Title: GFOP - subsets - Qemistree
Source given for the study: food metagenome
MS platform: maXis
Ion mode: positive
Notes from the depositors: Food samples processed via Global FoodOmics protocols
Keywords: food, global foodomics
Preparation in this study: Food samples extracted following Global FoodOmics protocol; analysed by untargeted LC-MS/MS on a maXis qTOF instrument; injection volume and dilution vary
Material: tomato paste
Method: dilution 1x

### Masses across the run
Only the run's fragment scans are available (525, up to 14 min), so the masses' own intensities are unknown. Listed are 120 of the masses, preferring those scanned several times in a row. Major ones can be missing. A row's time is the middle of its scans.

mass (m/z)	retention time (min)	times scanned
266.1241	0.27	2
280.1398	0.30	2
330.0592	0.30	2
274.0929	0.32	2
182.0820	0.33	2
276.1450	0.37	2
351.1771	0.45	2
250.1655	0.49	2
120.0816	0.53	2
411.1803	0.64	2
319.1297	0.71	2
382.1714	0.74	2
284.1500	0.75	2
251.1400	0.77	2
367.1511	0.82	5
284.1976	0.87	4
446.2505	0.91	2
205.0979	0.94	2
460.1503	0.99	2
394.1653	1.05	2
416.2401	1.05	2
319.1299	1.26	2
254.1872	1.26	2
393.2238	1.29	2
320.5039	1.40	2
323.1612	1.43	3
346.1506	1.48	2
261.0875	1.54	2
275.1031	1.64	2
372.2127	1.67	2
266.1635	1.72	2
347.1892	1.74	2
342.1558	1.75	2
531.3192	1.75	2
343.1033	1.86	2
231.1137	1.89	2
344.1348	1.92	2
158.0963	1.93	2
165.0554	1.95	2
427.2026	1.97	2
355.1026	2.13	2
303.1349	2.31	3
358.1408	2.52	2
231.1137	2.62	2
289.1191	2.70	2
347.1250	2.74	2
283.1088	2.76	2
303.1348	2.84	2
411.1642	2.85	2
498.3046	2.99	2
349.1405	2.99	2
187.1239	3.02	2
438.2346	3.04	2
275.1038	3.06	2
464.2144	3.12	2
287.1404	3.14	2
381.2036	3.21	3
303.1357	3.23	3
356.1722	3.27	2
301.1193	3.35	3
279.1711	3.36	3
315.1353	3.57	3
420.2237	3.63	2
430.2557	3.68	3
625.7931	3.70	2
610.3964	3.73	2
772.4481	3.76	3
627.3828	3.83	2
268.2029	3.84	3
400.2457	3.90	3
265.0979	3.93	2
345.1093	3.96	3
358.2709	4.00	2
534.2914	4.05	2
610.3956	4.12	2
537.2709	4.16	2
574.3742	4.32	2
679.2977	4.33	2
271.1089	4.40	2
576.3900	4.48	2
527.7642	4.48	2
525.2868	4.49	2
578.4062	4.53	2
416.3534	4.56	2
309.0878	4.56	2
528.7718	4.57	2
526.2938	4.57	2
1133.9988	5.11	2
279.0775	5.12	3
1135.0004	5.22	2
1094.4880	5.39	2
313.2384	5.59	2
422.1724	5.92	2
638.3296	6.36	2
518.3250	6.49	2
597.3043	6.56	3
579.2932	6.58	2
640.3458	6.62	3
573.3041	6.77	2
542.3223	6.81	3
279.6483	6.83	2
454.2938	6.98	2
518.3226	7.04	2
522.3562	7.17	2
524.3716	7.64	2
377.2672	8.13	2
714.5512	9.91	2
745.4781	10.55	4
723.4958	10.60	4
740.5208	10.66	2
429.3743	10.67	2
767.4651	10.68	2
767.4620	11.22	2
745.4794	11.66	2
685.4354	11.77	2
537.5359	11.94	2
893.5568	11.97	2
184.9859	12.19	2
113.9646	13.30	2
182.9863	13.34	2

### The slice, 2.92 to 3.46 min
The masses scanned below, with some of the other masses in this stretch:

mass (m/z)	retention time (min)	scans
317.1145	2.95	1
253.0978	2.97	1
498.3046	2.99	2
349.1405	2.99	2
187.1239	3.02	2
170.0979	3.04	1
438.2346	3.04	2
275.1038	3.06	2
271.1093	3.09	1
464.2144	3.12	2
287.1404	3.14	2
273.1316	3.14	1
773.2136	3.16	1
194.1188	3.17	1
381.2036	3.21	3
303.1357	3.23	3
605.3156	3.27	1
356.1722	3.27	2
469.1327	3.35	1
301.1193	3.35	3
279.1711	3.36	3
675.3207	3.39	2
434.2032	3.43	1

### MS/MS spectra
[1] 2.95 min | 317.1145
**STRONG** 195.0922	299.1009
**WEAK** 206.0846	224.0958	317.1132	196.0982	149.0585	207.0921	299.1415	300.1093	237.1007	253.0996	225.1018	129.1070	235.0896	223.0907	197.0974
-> Ion C16H17N2O5+, likely [M+H]+ of C16H16N2O5; structure open.
Peaks: m/z 317.1132 C16H17N2O5+ precursor; m/z 253.0996 C15H13N2O2+; m/z 224.0958 C14H12N2O+•; m/z 207.0921 C14H11N2+; m/z 206.0846 C14H10N2+•; m/z 195.0922 C13H11N2+
Chance of each structure for C16H16N2O5 [M+H]+: O=C(O)C(O)C(O)CC(O)c1nccc2c1[nH]c1ccccc12 (in silico): 15%; something else: 85%

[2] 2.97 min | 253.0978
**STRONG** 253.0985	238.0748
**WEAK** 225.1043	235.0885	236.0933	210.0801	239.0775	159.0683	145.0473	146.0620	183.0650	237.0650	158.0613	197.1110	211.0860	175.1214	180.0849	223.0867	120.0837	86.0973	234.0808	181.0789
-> Mass differences fit H2O to 235.0885, CO to 225.1043. Formula candidates: C15H13N2O2+ 0.93. Top candidate: [M+H]+ of C15H12N2O2. Under C15H13N2O2+: assigned product ions: 235.0885 C15H11N2O+, 225.1043 C14H13N2O+, 158.0613 C10H8NO+, 146.0620 C9H8NO+. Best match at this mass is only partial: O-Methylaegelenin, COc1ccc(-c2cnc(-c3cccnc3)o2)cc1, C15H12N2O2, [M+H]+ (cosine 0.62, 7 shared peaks).

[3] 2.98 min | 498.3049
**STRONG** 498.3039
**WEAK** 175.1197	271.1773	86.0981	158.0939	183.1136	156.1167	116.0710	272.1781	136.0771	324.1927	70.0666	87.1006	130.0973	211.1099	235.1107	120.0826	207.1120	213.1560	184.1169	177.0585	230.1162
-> Low-mass fragments fit 136.0771 C8H10NO+, 116.0710 C5H10NO2+. No formula scored well. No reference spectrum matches.

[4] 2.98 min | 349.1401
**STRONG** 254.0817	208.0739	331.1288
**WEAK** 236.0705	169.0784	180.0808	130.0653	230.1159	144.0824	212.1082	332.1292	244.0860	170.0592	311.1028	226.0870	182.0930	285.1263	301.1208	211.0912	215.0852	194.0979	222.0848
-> Ion C17H21N2O6+, likely [M+H]+ of C17H20N2O6; structure open.
Peaks: m/z 301.1208 C16H17N2O4+; m/z 285.1263 C16H17N2O3+; m/z 254.0817 C15H12NO3+; m/z 244.0860 C13H12N2O3+•; m/z 236.0705 C12H12O5+•; m/z 226.0870 C14H12NO2+; m/z 212.1082 C14H14NO+; m/z 208.0739 C11H12O4+•; m/z 194.0979 C14H12N+; m/z 170.0592 C8H10O4+•; m/z 144.0824 C10H10N+; m/z 130.0653 C9H8N+

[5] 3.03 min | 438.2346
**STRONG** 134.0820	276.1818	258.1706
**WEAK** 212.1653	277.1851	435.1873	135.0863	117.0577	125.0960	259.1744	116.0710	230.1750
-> Ion formula probably C19H36NO10+.
Peaks: m/z 276.1818 C13H26NO5+; m/z 258.1706 C13H24NO4+; m/z 212.1653 C12H22NO2+; m/z 134.0820 C5H12NO3+; m/z 125.0960 C8H13O+; m/z 116.0710 C5H10NO2+

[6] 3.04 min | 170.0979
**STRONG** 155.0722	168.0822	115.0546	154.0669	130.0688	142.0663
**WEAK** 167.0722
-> The ion is C12H12N+.

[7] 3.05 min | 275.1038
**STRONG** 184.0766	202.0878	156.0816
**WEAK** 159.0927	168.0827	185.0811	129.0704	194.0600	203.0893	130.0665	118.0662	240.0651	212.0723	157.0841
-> C14H15N2O4+ fits the precursor's mass; [M+H]+ of C14H14N2O4. Structure not assigned.
Peaks: m/z 212.0723 C13H10NO2+; m/z 202.0878 C12H12NO2+; m/z 184.0766 C12H10NO+; m/z 168.0827 C12H10N+; m/z 159.0927 C10H11N2+; m/z 156.0816 C11H10N+; m/z 130.0665 C9H8N+; m/z 129.0704 C10H9+; m/z 118.0662 C8H8N+

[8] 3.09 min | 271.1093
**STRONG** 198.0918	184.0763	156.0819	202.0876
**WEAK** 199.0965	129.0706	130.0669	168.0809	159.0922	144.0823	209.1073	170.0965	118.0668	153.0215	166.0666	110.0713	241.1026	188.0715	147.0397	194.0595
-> Low-mass fragments fit 159.0922 C10H11N2+, 156.0819 C11H10N+, 144.0823 C10H10N+, 130.0669 C9H8N+, 129.0706 C10H9+, 118.0668 C8H8N+. Possible markers: 159.0922 (tryptophan immonium), 130.0669 (indole methylene). Formula candidates: C15H15N2O3+ 0.43. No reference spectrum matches. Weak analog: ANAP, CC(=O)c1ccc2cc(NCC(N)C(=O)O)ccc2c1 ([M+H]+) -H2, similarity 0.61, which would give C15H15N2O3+.

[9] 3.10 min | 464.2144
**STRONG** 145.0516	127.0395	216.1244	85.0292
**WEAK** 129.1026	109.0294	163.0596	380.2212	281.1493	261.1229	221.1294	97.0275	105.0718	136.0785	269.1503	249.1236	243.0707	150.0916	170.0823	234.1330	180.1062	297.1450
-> The ion is C20H34NO11+.

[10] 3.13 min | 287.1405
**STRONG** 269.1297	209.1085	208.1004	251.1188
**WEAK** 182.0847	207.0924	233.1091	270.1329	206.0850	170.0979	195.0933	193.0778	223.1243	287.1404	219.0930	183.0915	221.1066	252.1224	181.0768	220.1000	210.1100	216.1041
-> Ion C16H19N2O3+, likely [M+H]+ of C16H18N2O3; structure open. Likely class: Harmala alkaloids.
Peaks: m/z 287.1404 C16H19N2O3+ precursor; m/z 269.1297 C16H17N2O2+; m/z 251.1188 C16H15N2O+; m/z 233.1091 C16H13N2+; m/z 223.1243 C15H15N2+; m/z 219.0930 C15H11N2+; m/z 216.1041 C13H14NO2+; m/z 209.1085 C14H13N2+; m/z 208.1004 C14H12N2+•; m/z 207.0924 C14H11N2+; m/z 206.0850 C14H10N2+•; m/z 195.0933 C13H11N2+; m/z 193.0778 C13H9N2+; m/z 182.0847 C12H10N2+•; m/z 181.0768 C12H9N2+; m/z 170.0979 C12H12N+
Chance of each structure for C16H18N2O3 [M+H]+: 5-(9H-pyrido[3,4-b]indol-1-yl)pentane-1,2,5-triol, OCC(O)CCC(O)c1nccc2c1[nH]c1ccccc12 (in silico): 7%; CC(C(O)CO)C(O)c1nccc2c1[nH]c1ccccc12 (in silico): 5%; OCC(O)C(O)CCc1nccc2c1[nH]c1ccccc12 (in silico): 3%; something else: 85%

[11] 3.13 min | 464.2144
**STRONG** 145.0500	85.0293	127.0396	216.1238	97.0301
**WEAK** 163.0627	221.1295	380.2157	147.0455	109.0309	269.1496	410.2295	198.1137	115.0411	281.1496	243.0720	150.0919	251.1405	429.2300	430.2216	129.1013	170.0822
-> The ion is C20H34NO11+. Likely class: Organooxygen compounds.
Peaks: m/z 243.0720 C7H15O9+; m/z 216.1238 C10H18NO4+; m/z 198.1137 C10H16NO3+; m/z 170.0822 C8H12NO3+; m/z 150.0919 C9H12NO+; m/z 147.0455 C9H7O2+; m/z 145.0500 C6H9O4+; m/z 127.0396 C6H7O3+; m/z 85.0293 C4H5O2+

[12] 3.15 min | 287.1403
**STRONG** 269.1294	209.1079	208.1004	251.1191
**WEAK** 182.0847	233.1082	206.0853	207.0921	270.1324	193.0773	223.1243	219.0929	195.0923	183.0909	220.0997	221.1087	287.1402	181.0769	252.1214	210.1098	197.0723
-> Ion C16H19N2O3+, likely [M+H]+ of C16H18N2O3; structure open. Likely class: Harmala alkaloids.
Peaks: m/z 287.1402 C16H19N2O3+ precursor; m/z 269.1294 C16H17N2O2+; m/z 251.1191 C16H15N2O+; m/z 233.1082 C16H13N2+; m/z 223.1243 C15H15N2+; m/z 221.1087 C15H13N2+; m/z 219.0929 C15H11N2+; m/z 209.1079 C14H13N2+; m/z 208.1004 C14H12N2+•; m/z 207.0921 C14H11N2+; m/z 206.0853 C14H10N2+•; m/z 197.0723 C12H9N2O+; m/z 195.0923 C13H11N2+; m/z 193.0773 C13H9N2+; m/z 182.0847 C12H10N2+•; m/z 181.0769 C12H9N2+
Chance of each structure for C16H18N2O3 [M+H]+: 5-(9H-pyrido[3,4-b]indol-1-yl)pentane-1,2,5-triol, OCC(O)CCC(O)c1nccc2c1[nH]c1ccccc12 (in silico): 7%; CC(C(O)CO)C(O)c1nccc2c1[nH]c1ccccc12 (in silico): 5%; OCC(O)C(O)CCc1nccc2c1[nH]c1ccccc12 (in silico): 3%; something else: 85%

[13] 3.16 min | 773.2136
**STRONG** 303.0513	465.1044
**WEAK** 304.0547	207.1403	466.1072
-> Tentatively CC1OC(OCC2OC(Oc3cc(O)c4c(=O)c(OC5OC(CO)C(O)C(O)C5O)c(-c5ccc(O)c(O)c5)oc4c3)C(O)C(O)C2O)C(O)C(O)C1O or a related isomer (C33H40O21, [M+H]+). Likely class: Flavonoids.
Peaks: m/z 465.1044 C21H21O12+; m/z 303.0513 C15H11O7+; m/z 207.1403 C13H19O2+

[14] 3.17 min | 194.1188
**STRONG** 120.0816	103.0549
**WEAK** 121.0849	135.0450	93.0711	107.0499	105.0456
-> [M+H]+ of C11H15NO2; best candidate, uncertain: Ethyl L-phenylalanate, CCOC(=O)C(N)Cc1ccccc1. Likely class: Carboxylic acids and derivatives.
Peaks: m/z 135.0450 C8H7O2+; m/z 120.0816 C8H10N+; m/z 107.0499 C7H7O+; m/z 103.0549 C8H7+; m/z 93.0711 C7H9+
Chance of each structure for C11H15NO2 [M+H]+: Ethyl L-phenylalanate, CCOC(=O)C(N)Cc1ccccc1: 63%; something else: 37%

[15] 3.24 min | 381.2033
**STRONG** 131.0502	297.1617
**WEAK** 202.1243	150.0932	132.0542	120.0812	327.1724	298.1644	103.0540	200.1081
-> Ion C19H29N2O6+, likely [M+H]+ of C19H28N2O6; structure open.
Peaks: m/z 327.1724 C19H23N2O3+; m/z 297.1617 C18H21N2O2+; m/z 202.1243 C13H16NO+; m/z 200.1081 C13H14NO+; m/z 150.0932 C9H12NO+; m/z 131.0502 C9H7O+; m/z 120.0812 C8H10N+; m/z 103.0540 C8H7+
Chance of each structure for C19H28N2O6 [M+H]+: O=C(C=Cc1ccccc1)NCCCCNCC(=O)C(O)C(O)C(O)CO (in silico): 19%; something else: 81%

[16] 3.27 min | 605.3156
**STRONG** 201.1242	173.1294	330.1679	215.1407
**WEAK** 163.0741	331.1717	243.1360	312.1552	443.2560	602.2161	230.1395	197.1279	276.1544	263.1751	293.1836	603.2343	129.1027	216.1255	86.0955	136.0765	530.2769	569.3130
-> Ion C25H45N6O11+, likely [M+H]+ of C25H44N6O11; structure open. Likely class: Polypeptides.
Peaks: m/z 530.2769 C24H40N3O10+; m/z 330.1679 C14H24N3O6+; m/z 293.1836 C11H25N4O5+; m/z 230.1395 C11H20NO4+; m/z 215.1407 C10H19N2O3+; m/z 201.1242 C9H17N2O3+; m/z 197.1279 C8H15N5O+•; m/z 173.1294 C8H17N2O2+; m/z 163.0741 C6H7N6+; m/z 136.0765 C8H10NO+; m/z 129.1027 C6H13N2O+

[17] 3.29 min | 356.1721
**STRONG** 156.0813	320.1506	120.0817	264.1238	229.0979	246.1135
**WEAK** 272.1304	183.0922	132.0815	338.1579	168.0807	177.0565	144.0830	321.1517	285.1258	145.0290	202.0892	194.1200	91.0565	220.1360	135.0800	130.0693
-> Ion C17H26NO7+, likely [M+H]+ of C17H25NO7; structure open. Likely class: Carboxylic acids and derivatives.
Peaks: m/z 320.1506 C17H22NO5+; m/z 272.1304 C16H18NO3+; m/z 264.1238 C14H18NO4+; m/z 246.1135 C14H16NO3+; m/z 194.1200 C11H16NO2+; m/z 177.0565 C10H9O3+; m/z 156.0813 C11H10N+; m/z 145.0290 C9H5O2+; m/z 132.0815 C9H10N+; m/z 120.0817 C8H10N+
Chance of each structure for C17H25NO7 [M+H]+: CCOC(=O)C(Cc1ccccc1)NCC(=O)C(O)C(O)C(O)CO (in silico): 9%; CCOC(=O)C(Cc1ccccc1)NCC1(O)OC(CO)C(O)C1O (in silico): 3%; something else: 88%

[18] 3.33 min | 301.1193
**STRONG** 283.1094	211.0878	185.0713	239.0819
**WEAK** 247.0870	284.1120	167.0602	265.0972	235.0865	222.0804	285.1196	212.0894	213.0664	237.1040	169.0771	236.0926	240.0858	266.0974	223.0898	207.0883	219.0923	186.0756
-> [M+H]+ of C16H16N2O4; best candidate, uncertain: 3,4,5-trihydroxy-1-(9H-pyrido[3,4-b]indol-1-yl)pentan-1-one, O=C(CC(O)C(O)CO)c1nccc2c1[nH]c1ccccc12. Likely class: Harmala alkaloids.
Peaks: m/z 283.1094 C16H15N2O3+; m/z 247.0870 C16H11N2O+; m/z 239.0819 C14H11N2O2+; m/z 237.1040 C15H13N2O+; m/z 235.0865 C12H13NO4+•; m/z 222.0804 C14H10N2O+•; m/z 219.0923 C15H11N2+; m/z 213.0664 C12H9N2O2+; m/z 211.0878 C13H11N2O+; m/z 185.0713 C11H9N2O+; m/z 169.0771 C11H9N2+
Chance of each structure for C16H16N2O4 [M+H]+: 3,4,5-trihydroxy-1-(9H-pyrido[3,4-b]indol-1-yl)pentan-1-one, O=C(CC(O)C(O)CO)c1nccc2c1[nH]c1ccccc12: 53%; something else: 47%

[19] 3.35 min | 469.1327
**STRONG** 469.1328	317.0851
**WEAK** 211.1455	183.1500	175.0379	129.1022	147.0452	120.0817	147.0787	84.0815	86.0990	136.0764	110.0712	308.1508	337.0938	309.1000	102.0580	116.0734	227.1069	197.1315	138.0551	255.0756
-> Low-mass fragments fit 120.0817 C8H10N+, 110.0712 C5H8N3+, 84.0815 C5H10N+. Possible markers: 120.0817 (phenylalanine immonium), 84.0815 (lysine or pipecolate immonium). No formula scored well. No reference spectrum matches.

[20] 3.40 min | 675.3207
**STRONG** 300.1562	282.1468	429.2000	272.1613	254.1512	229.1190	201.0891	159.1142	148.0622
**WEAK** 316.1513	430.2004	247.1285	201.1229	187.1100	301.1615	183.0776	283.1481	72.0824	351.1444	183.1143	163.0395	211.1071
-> Ion C28H47N6O13+, likely [M+H]+ of C28H46N6O13; structure open. Likely class: Carboxylic acids and derivatives.
Peaks: m/z 316.1513 C13H22N3O6+; m/z 282.1468 C13H20N3O4+; m/z 272.1613 C12H22N3O4+; m/z 254.1512 C12H20N3O3+; m/z 229.1190 C10H17N2O4+; m/z 187.1100 C8H15N2O3+; m/z 183.1143 C9H15N2O2+; m/z 183.0776 C8H11N2O3+; m/z 163.0395 C9H7O3+; m/z 159.1142 C7H15N2O2+
Chance of each structure for C28H46N6O13 [M+H]+: CC(=O)NC(C)C(=O)NC(CO)C(=O)NC(C(=O)NC(CCC(=O)O)C(=O)NC(C(=O)NC(CCC(=O)O)C(=O)O)C(C)C)C(C)C (in silico): 15%; something else: 85%

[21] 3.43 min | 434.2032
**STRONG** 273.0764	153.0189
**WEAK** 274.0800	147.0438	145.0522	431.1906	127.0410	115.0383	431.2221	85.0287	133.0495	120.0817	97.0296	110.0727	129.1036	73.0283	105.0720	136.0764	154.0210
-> Low-mass fragments fit 129.1036 C6H13N2O+, 120.0817 C8H10N+, 97.0296 C5H5O2+, 85.0287 C4H5O2+. No formula scored well. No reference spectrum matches.

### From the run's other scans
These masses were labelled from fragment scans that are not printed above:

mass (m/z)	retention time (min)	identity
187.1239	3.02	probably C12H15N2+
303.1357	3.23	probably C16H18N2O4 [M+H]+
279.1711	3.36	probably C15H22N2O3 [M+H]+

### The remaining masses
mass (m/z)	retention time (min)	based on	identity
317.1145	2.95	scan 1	probably C16H16N2O5 [M+H]+
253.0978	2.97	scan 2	no label
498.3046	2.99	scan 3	no label
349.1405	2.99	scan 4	probably C17H20N2O6 [M+H]+
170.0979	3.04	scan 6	probably C12H12N+
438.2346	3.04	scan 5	tentatively C19H36NO10+
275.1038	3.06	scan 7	probably C14H14N2O4 [M+H]+
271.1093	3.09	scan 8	no label
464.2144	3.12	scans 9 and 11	probably C20H34NO11+
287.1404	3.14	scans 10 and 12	probably C16H18N2O3 [M+H]+
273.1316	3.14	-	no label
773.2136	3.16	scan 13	tentatively CC1OC(OCC2OC(Oc3cc(O)c4c(=O)c(OC5OC(CO)C(O)C(O)C5O)c(-c5ccc(O)c(O)c5)oc4c3)C(O)C(O)C2O)C(O)C(O)C1O or an isomer, C33H40O21 [M+H]+
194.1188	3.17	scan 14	tentatively Ethyl L-phenylalanate, C11H15NO2 [M+H]+
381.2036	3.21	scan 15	probably C19H28N2O6 [M+H]+
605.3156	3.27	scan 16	probably C25H44N6O11 [M+H]+
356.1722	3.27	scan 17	probably C17H25NO7 [M+H]+
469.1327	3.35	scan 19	no label
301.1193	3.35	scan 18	tentatively 3,4,5-trihydroxy-1-(9H-pyrido[3,4-b]indol-1-yl)pentan-1-one, C16H16N2O4 [M+H]+
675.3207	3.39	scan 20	probably C28H46N6O13 [M+H]+
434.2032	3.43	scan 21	no label